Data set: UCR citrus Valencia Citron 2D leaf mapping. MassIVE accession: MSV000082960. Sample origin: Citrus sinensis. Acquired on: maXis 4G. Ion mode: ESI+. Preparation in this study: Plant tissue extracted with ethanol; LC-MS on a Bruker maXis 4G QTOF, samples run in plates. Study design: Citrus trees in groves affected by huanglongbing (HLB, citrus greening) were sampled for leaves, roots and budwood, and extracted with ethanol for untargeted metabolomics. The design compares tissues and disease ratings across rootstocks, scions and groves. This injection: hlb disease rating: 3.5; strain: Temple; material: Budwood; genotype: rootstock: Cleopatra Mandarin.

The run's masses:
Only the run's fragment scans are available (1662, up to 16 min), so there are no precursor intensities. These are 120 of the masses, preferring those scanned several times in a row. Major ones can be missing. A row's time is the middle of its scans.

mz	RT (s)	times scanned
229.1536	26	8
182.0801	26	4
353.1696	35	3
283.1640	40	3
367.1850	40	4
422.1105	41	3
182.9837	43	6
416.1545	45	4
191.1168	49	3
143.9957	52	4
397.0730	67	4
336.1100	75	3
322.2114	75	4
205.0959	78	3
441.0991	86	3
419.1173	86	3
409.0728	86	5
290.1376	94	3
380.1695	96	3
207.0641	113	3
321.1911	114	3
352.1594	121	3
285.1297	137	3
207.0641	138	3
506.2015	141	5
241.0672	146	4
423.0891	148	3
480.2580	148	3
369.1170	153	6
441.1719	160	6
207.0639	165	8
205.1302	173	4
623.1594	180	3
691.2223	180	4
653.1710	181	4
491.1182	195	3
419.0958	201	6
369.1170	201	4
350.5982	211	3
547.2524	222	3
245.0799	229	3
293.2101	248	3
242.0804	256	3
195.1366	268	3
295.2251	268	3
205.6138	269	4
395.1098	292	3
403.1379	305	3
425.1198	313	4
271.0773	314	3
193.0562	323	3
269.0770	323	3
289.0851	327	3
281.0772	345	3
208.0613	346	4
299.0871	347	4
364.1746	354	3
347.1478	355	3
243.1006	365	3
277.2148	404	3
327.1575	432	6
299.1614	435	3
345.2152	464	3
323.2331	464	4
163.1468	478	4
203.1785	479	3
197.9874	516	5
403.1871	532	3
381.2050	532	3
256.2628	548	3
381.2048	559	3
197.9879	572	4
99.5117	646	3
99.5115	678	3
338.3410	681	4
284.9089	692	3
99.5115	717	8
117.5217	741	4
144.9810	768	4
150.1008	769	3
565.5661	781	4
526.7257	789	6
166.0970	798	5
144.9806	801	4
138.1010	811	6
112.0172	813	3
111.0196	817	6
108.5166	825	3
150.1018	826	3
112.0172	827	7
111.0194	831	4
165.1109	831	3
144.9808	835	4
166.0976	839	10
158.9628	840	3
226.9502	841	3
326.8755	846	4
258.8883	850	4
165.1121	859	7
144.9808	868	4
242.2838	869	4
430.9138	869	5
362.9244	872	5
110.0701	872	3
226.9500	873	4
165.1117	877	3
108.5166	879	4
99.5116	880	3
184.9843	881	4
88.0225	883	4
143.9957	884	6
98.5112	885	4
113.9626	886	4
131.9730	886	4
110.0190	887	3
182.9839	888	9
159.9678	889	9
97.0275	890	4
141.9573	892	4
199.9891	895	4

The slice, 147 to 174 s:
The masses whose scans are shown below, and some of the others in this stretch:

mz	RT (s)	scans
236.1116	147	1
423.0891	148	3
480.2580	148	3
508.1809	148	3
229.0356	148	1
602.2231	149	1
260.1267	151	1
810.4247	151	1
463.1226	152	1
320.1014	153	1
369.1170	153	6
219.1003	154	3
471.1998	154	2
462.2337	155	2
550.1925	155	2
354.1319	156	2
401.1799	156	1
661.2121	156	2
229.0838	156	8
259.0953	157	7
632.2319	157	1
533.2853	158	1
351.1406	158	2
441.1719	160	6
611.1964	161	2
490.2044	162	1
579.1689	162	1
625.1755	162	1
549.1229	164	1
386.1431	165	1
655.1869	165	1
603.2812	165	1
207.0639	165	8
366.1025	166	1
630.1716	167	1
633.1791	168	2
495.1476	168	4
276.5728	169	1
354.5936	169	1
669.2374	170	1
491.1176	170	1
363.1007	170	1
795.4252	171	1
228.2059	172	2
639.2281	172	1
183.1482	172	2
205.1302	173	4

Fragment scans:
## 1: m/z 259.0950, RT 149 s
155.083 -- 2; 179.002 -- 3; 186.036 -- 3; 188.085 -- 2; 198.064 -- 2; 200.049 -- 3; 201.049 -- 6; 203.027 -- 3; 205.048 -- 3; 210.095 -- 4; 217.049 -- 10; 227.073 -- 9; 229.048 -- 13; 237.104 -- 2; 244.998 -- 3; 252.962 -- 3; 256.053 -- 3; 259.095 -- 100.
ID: Composition C15H15O4+; not identified further.

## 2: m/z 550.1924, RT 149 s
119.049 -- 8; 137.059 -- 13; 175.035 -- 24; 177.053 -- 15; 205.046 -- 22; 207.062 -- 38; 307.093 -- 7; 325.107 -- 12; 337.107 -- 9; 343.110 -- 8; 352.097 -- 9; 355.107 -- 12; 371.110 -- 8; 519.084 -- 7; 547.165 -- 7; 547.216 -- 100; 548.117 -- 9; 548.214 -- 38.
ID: Tentative composition C26H32NO12+. This scan alone may not settle the call. Much of the strong signal is not assigned to this ion.

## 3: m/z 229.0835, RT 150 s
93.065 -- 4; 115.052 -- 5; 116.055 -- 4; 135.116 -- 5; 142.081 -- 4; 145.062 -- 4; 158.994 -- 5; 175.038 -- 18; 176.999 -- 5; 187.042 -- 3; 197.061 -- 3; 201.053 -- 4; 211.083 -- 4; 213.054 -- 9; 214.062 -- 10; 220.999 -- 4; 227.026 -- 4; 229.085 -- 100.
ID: Tentative composition C14H13O3+.

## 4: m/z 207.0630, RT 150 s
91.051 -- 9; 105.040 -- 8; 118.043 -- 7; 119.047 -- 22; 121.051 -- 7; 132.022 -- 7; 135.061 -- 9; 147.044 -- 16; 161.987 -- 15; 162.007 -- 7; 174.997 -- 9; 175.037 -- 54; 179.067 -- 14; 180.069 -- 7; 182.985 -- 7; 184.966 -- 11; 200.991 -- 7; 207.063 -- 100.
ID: Composition C11H11O4+; not identified further.

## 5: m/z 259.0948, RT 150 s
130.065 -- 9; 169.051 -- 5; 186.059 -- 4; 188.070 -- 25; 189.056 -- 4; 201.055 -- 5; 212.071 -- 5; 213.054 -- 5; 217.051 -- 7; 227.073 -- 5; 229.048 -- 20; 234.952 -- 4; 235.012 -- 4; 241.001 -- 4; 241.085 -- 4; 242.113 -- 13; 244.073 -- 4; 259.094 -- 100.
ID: Tentative composition C15H15O4+. May be an in-source fragment.

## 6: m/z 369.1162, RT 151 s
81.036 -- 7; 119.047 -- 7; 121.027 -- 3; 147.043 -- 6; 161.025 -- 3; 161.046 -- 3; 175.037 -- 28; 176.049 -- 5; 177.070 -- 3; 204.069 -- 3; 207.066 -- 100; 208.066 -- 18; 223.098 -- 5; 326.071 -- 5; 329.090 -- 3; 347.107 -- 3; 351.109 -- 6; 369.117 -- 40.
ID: C17H21O9+; most likely C17H20O9 as [M+H]+. No structure assigned. This scan alone may not settle the call. Confidence 0.84.
Peak assignments: 369.117 precursor; 207.066 C11H11O4+; 175.037 C10H7O3+; 147.043 C9H7O2+

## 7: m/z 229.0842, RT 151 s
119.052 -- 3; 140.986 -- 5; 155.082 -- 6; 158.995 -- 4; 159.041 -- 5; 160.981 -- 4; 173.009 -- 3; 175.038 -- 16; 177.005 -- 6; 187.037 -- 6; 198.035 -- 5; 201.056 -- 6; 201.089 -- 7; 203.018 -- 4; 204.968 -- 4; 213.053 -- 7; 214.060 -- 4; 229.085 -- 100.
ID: Composition C14H13O3+; not identified further.

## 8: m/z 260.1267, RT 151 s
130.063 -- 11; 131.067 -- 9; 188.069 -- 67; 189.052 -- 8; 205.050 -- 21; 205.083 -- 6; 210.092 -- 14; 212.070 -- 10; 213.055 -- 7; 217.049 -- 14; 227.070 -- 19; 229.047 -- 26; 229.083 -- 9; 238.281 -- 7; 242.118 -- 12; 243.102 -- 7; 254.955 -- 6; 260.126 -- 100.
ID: C15H18NO3+; most likely C15H17NO3 as [M+H]+. No structure assigned.

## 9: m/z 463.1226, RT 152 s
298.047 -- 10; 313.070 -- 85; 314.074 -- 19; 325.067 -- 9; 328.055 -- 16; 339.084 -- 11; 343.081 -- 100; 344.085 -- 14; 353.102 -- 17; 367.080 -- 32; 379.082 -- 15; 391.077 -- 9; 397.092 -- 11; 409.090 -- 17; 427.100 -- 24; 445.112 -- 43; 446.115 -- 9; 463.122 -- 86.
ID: Composition C22H23O11+; not identified further. Confidence 1.00. Likely class: Flavonoids.
Peak assignments: 463.122 precursor; 445.112 C22H21O10+ (loss of H2O); 427.100 C22H19O9+ (loss of 2 H2O); 409.090 C22H17O8+ (loss of 3 H2O); 397.092 C21H17O8+; 391.077 C22H15O7+; 379.082 C21H15O7+; 367.080 C20H15O7+; 353.102 C20H17O6+; 343.081 C18H15O7+; 339.084 C19H15O6+; 325.067 C18H13O6+; 313.070 C17H13O6+

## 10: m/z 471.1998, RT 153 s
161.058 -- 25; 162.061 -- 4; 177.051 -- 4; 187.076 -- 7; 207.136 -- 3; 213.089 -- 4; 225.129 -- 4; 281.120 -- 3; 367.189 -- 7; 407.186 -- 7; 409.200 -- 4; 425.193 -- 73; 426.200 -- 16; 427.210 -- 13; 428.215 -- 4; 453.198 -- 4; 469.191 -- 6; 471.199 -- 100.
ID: Tentative: Limonin (C26H30O8, [M+H]+), CC1(C)OC2CC(=O)OCC23C1CC(=O)C1(C)C3CCC2(C)C(c3ccoc3)OC(=O)C3OC321, or a close isomer. Compound class: Prenol lipids.
Peak assignments: 427.210 C25H31O6+ (loss of CO2); 425.193 C25H29O6+ (loss of CH2O2); 409.200 C25H29O5+ (loss of CH2O3); 407.186 C25H27O5+ (loss of CH2O2 + H2O); 367.189 C23H27O4+; 213.089 C14H13O2+; 161.058 C10H9O2+

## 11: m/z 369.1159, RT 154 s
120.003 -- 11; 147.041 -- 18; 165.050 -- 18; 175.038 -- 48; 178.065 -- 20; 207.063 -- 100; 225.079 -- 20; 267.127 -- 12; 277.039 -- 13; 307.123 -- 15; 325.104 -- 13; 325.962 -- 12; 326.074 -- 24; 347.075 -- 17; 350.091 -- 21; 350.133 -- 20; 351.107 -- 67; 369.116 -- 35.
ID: Composition C17H21O9+; not identified further. This scan alone may not settle the call. Much of the strong signal is not assigned to this ion.

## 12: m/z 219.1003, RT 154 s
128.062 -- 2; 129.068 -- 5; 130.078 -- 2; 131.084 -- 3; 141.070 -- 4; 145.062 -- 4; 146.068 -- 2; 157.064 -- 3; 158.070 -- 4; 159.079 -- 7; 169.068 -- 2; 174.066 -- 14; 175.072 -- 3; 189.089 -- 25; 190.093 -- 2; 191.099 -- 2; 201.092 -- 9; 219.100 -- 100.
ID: C13H15O3+; most likely C13H14O3 as [M+H]+. No structure assigned. Confidence 0.81.
Peak assignments: 219.100 precursor; 189.089 C12H13O2+ (loss of CH2O); 159.079 C11H11O+ (loss of C2H4O2); 157.064 C11H9O+ (loss of C2H6O2); 141.070 C11H9+ (loss of C2H6O3); 131.084 C10H11+ (loss of C3H4O3); 129.068 C10H9+ (loss of C3H6O3)

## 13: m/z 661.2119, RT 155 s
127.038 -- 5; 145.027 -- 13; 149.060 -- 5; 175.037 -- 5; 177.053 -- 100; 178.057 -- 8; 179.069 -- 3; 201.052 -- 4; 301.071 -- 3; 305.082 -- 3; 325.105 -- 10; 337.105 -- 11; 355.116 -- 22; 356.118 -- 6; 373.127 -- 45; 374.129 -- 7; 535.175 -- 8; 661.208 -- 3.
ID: Composition C32H37O15+; not identified further. Confidence 0.98.
Peak assignments: 661.208 precursor; 535.175 C26H31O12+; 373.127 C20H21O7+; 355.116 C20H19O6+; 337.105 C20H17O5+; 325.105 C19H17O5+; 201.052 C12H9O3+; 177.053 C10H9O3+; 175.037 C10H7O3+; 149.060 C9H9O2+; 145.027 C9H5O2+; 127.038 C6H7O3+

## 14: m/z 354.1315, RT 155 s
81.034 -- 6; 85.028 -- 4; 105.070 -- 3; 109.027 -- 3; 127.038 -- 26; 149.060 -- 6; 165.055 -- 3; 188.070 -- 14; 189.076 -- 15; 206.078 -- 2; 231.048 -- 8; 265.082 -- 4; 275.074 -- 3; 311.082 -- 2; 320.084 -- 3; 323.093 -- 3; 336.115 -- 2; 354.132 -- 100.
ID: Composition C20H20NO5+; not identified further. Confidence 1.00.
Peak assignments: 354.132 precursor; 206.078 C11H12NO3+; 188.070 C11H10NO2+; 165.055 C9H9O3+; 149.060 C9H9O2+; 127.038 C6H7O3+; 109.027 C6H5O2+; 105.070 C8H9+; 85.028 C4H5O2+; 81.034 C5H5O+

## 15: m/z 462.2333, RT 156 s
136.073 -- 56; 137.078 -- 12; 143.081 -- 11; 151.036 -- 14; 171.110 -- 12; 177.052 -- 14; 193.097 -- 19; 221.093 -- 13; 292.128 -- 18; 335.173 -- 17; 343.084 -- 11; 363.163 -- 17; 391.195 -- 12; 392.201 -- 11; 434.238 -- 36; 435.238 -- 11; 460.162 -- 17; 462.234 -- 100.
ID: C22H32N5O6+; most likely C22H31N5O6 as [M+H]+. No structure assigned. This scan alone may not settle the call. Confidence 0.93.
Peak assignments: 462.234 precursor; 434.238 C21H32N5O5+ (loss of CO); 391.195 C19H27N4O5+ (loss of C3H5NO); 363.163 C17H23N4O5+ (loss of C5H9NO); 335.173 C21H23N2O2+; 292.128 C14H18N3O4+; 193.097 C10H13N2O2+; 143.081 C6H11N2O2+

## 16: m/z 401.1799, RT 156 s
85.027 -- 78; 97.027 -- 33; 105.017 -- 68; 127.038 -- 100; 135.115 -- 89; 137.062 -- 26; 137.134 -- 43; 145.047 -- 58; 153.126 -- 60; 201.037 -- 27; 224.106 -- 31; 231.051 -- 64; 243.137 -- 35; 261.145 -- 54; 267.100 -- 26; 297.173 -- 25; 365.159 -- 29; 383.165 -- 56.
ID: C19H29O9+; most likely C19H28O9 as [M+H]+. No structure assigned. This scan alone may not settle the call. Confidence 0.84.
Peak assignments: 383.165 C19H27O8+ (loss of H2O); 365.159 C19H25O7+ (loss of 2 H2O); 267.100 C17H15O3+; 261.145 C16H21O3+; 243.137 C16H19O2+; 201.037 C8H9O6+; 153.126 C10H17O+; 145.047 C6H9O4+; 135.115 C10H15+; 127.038 C6H7O3+; 105.017 C3H5O4+; 97.027 C5H5O2+; 85.027 C4H5O2+

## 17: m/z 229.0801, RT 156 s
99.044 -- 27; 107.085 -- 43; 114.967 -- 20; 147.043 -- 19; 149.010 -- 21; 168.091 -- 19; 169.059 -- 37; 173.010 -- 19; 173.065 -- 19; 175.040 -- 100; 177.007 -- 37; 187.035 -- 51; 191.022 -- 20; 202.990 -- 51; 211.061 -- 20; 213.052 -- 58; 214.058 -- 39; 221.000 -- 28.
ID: Neutral losses: C2H4O2 to 169.059. By mass alone: 99.044 C5H7O2+.

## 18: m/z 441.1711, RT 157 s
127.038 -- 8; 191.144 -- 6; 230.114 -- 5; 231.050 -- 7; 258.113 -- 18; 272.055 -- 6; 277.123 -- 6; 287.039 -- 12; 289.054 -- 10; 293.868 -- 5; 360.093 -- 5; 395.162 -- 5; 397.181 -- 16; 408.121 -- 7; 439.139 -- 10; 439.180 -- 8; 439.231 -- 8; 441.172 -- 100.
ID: Tentative composition C19H30NaO10+. This scan alone may not settle the call.

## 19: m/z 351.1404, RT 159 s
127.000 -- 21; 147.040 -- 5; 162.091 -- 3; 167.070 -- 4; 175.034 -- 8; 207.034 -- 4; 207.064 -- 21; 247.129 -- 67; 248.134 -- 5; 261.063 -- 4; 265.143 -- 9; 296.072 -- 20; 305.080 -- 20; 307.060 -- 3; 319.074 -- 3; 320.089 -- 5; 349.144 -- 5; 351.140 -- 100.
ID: C16H24NaO7+; most likely C16H24O7 as [M+Na]+. No structure assigned. This scan alone may not settle the call. Confidence 0.90.
Peak assignments: 351.140 precursor; 265.143 C15H21O4+ (loss of CH3NaO3); 207.064 C11H11O4+; 175.034 C8H8NaO3+; 167.070 C9H11O3+; 147.040 C7H8NaO2+; 127.000 C3H4NaO4+

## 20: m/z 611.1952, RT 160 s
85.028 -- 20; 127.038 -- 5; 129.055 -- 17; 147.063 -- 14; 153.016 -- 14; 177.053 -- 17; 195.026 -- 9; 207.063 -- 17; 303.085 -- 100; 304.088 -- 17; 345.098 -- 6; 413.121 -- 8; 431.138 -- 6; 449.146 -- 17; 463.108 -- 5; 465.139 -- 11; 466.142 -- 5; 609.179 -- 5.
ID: [M+H]+ of C28H34O15. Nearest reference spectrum Hesperidin, COc1ccc(C2CC(=O)c3c(O)cc(OC4OC(COC5OC(C)C(O)C(O)C5O)C(O)C(O)C4O)cc3O2)cc1O; the fit is partial, so an isomer is as likely. Could also be 7-[(2-O-alpha-L-Rhamnopyranosyl-beta-D-glucopyranosyl)oxy]-4',5-dihydroxy-3'-methoxyflavanone (COc1cc(C2CC(=O)c3c(O)cc(OC4OC(CO)C(O)C(O)C4OC4OC(C)C(O)C(O)C4O)cc3O2)ccc1O).
Peak assignments: 465.139 C22H25O11+; 431.138 C15H27O14+; 413.121 C22H21O8+; 345.098 C11H21O12+; 303.085 C16H15O6+; 195.026 C9H7O5+; 177.053 C10H9O3+; 153.016 C7H5O4+; 147.063 C6H11O4+; 129.055 C6H9O3+; 85.028 C4H5O2+

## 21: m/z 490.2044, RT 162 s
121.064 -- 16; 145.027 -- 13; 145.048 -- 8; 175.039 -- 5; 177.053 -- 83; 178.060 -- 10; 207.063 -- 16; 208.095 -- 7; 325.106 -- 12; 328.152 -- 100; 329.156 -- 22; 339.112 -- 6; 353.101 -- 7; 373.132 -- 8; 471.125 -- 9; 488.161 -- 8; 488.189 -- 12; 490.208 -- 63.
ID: C25H32NO9+; most likely C25H31NO9 as [M+H]+. No structure assigned. Confidence 0.94.
Peak assignments: 490.208 precursor; 328.152 C19H22NO4+; 325.106 C19H17O5+; 208.095 C11H14NO3+; 207.063 C11H11O4+; 177.053 C10H9O3+; 175.039 C10H7O3+; 145.048 C6H9O4+; 145.027 C9H5O2+; 121.064 C8H9O+

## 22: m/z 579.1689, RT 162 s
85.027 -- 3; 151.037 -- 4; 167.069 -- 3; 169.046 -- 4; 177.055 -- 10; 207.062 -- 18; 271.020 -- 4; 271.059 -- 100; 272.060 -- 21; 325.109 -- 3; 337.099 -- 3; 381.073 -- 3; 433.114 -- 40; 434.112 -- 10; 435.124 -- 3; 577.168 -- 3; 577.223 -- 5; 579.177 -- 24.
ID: [M+H]+ of C27H30O14; a weak lead is Isorhoifolin, CC1OC(OCC2OC(Oc3cc(O)c4c(=O)cc(-c5ccc(O)cc5)oc4c3)C(O)C(O)C2O)C(O)C(O)C1O or something close to it. Confidence 0.64.
Peak assignments: 271.059 C15H11O5+; 207.062 C11H11O4+; 151.037 C8H7O3+

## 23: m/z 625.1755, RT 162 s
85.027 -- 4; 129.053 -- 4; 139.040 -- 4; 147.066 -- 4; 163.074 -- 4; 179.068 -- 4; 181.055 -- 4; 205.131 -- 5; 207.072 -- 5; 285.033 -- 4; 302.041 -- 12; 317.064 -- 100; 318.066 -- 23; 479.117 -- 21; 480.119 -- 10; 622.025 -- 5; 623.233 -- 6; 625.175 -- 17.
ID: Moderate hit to isorhamnetin-3-O-rutinoside, COc1cc(-c2oc3cc(O)cc(O)c3c(=O)c2OC2OC(COC3OC(C)C(O)C(O)C3O)C(O)C(O)C2O)ccc1O; C28H32O16 as [M+H]+. The formula is firmer than the structure. The spectrum does not separate it from Isorhamnetin 3-O-neohesperidoside (COc1cc(-c2oc3cc(O)cc(O)c3c(=O)c2OC2OC(CO)C(O)C(O)C2OC2OC(C)C(O)C(O)C2O)ccc1O). Class: Phenylpropanoids and polyketides / Flavonoids.
Peak assignments: 625.175 precursor; 479.117 C22H23O12+; 317.064 C16H13O7+; 147.066 C6H11O4+; 129.053 C6H9O3+; 85.027 C4H5O2+

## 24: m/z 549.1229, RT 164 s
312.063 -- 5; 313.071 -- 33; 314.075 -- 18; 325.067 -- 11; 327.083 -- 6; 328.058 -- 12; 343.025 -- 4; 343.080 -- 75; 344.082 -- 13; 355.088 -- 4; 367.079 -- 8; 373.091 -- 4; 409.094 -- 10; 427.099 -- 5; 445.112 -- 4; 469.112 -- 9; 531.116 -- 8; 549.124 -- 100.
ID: C25H25O14+; most likely C25H24O14 as [M+H]+. No structure assigned. Confidence 0.97.
Peak assignments: 549.124 precursor; 469.112 C24H21O10+ (loss of CH4O4); 445.112 C22H21O10+; 427.099 C22H19O9+; 373.091 C19H17O8+; 367.079 C20H15O7+; 343.080 C18H15O7+; 343.025 C13H11O11+; 327.083 C18H15O6+; 325.067 C18H13O6+; 313.071 C17H13O6+

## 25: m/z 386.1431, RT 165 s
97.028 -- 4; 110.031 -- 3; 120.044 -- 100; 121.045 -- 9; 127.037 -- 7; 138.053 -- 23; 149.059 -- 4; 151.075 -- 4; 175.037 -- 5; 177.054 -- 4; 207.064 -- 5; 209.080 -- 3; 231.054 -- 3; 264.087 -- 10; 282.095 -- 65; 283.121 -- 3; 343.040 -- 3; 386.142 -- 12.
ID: C17H24NO9+; most likely C17H23NO9 as [M+H]+. No structure assigned. Confidence 0.84. Likely class: Benzene and substituted derivatives.
Peak assignments: 386.142 precursor; 282.095 C13H16NO6+; 264.087 C13H14NO5+; 207.064 C11H11O4+; 177.054 C10H9O3+; 175.037 C10H7O3+; 138.053 C7H8NO2+; 127.037 C6H7O3+; 120.044 C7H6NO+

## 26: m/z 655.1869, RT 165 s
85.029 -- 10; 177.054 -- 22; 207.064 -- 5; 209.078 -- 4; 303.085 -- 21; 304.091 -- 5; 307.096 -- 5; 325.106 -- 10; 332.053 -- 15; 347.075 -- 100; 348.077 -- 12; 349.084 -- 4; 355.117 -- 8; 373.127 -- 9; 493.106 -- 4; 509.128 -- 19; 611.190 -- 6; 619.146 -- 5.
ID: Composition C29H35O17+; not identified further. This scan alone may not settle the call. Confidence 0.97.
Peak assignments: 611.190 C28H35O15+ (loss of CO2); 509.128 C23H25O13+; 373.127 C20H21O7+; 355.117 C20H19O6+; 349.084 C24H13O3+; 347.075 C17H15O8+; 325.106 C19H17O5+; 307.096 C19H15O4+; 303.085 C16H15O6+; 207.064 C11H11O4+; 177.054 C10H9O3+; 85.029 C4H5O2+

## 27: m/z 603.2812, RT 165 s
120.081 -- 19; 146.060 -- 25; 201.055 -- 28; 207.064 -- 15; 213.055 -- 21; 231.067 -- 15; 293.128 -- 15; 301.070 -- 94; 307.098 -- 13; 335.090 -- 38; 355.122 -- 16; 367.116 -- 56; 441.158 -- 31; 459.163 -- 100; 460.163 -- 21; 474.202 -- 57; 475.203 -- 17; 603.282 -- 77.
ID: C33H39N4O7+; most likely C33H38N4O7 as [M+H]+. No structure assigned. This scan alone may not settle the call. Confidence 0.72.
Peak assignments: 603.282 precursor; 459.163 C25H23N4O5+; 441.158 C30H21N2O2+; 355.122 C14H19N4O7+; 335.090 C20H15O5+; 293.128 C18H17N2O2+; 146.060 C9H8NO+; 120.081 C8H10N+

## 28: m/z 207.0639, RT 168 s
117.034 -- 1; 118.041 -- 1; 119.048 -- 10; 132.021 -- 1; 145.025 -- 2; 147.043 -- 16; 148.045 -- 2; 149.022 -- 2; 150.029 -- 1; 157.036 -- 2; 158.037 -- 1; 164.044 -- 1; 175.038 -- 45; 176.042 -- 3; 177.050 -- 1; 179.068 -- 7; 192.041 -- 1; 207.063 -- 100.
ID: Composition C11H11O4+; not identified further. May be an in-source fragment. Confidence 1.00.
Peak assignments: 207.063 precursor; 179.068 C10H11O3+ (loss of CO); 175.038 C10H7O3+ (loss of CH4O); 149.022 C8H5O3+ (loss of C3H6O); 147.043 C9H7O2+ (loss of C2H4O2); 119.048 C8H7O+ (loss of C3H4O3)

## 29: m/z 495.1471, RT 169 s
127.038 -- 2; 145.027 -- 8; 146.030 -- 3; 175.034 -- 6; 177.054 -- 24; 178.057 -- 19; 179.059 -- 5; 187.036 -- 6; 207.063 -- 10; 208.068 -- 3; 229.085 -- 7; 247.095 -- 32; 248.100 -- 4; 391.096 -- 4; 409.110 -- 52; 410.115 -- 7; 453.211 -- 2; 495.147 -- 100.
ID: [M+Na]+ of C21H28O12; probably COc1cc(C=CC(=O)OCC2OC(OC(C)(C)C(=O)O)C(O)C(O)C2O)cc(OC)c1O or a near isomer. Confidence 0.71. Likely class: Cinnamic acids and derivatives.
Peak assignments: 495.147 precursor; 391.096 C17H20NaO9+; 247.095 C14H15O4+; 229.085 C14H13O3+; 187.036 C9H8NaO3+; 177.054 C10H9O3+; 175.034 C8H8NaO3+; 145.027 C9H5O2+; 127.038 C6H7O3+

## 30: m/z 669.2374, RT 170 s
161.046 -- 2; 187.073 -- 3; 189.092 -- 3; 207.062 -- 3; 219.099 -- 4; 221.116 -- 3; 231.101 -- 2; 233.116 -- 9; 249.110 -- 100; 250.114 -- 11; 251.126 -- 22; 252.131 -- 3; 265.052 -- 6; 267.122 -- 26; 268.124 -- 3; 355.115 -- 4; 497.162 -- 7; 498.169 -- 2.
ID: C31H41O16+; most likely C31H40O16 as [M+H]+. No structure assigned. Confidence 0.98. Likely class: Lignan glycosides.
Chance of each structure for C31H40O16 [M+H]+: COc1cc(C2c3c(cc(OC)c(O)c3OC)CC(CO)C2COC2OC(COC(=O)CC(=O)O)C(O)C(O)C2O)cc(OC)c1O (in silico), p=0.16; COc1cc(C2c3c(cc(OC)c(O)c3OC)CC(COC3OC(COC(=O)CC(=O)O)C(O)C(O)C3O)C2CO)cc(OC)c1O (in silico), p=0.04; none of these, p=0.80
Peak assignments: 497.162 C23H29O12+; 267.122 C14H19O5+; 265.052 C9H13O9+; 251.126 C14H19O4+; 249.110 C14H17O4+; 233.116 C14H17O3+; 219.099 C13H15O3+

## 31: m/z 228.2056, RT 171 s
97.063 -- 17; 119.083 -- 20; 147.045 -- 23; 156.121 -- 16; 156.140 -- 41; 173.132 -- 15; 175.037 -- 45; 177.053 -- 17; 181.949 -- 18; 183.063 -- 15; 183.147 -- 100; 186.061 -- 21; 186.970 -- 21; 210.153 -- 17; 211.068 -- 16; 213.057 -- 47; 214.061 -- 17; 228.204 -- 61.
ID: Neutral losses: C2H7N to 183.147.

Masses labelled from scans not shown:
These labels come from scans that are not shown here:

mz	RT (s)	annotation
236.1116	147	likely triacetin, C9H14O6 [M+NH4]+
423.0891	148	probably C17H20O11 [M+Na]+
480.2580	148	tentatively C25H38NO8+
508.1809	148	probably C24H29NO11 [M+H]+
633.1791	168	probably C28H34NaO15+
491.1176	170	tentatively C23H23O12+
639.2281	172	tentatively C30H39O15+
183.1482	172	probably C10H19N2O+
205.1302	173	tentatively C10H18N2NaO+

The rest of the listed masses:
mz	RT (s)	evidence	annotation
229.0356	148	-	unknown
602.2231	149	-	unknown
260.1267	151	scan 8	probably C15H17NO3 [M+H]+
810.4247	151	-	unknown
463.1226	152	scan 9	C22H23O11+
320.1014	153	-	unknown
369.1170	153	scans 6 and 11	probably C17H20O9 [M+H]+
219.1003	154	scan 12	probably C13H14O3 [M+H]+
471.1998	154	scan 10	tentatively Limonin or an isomer, C26H30O8 [M+H]+
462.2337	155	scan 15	probably C22H31N5O6 [M+H]+
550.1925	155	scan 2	tentatively C26H32NO12+ (the spectrum may be mixed)
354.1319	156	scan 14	C20H20NO5+
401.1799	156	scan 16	probably C19H28O9 [M+H]+
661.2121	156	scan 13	C32H37O15+
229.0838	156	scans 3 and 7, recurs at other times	tentatively C14H13O3+ (perhaps background, or a peak's tail)
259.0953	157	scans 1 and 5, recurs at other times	probably C15H15O4+ (perhaps background, or a peak's tail)
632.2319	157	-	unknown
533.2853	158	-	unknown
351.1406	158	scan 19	probably C16H24O7 [M+Na]+
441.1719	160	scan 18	tentatively C19H30NaO10+
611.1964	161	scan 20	tentatively Hesperidin or an isomer, C28H34O15 [M+H]+
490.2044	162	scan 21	probably C25H31NO9 [M+H]+
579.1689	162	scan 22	tentatively Isorhoifolin or an isomer, C27H30O14 [M+H]+
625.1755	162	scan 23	tentatively isorhamnetin-3-O-rutinoside or an isomer, C28H32O16 [M+H]+
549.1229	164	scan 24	probably C25H24O14 [M+H]+
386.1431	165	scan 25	probably C17H23NO9 [M+H]+
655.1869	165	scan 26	probably C29H35O17+
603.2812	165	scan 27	probably C33H38N4O7 [M+H]+
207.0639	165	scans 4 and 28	probably C11H11O4+
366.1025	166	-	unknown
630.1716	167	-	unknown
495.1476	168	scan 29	likely COc1cc(C=CC(=O)OCC2OC(OC(C)(C)C(=O)O)C(O)C(O)C2O)cc(OC)c1O or an isomer, C21H28O12 [M+Na]+
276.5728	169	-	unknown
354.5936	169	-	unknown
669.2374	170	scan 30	probably C31H40O16 [M+H]+
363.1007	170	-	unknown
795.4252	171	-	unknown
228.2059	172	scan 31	unknown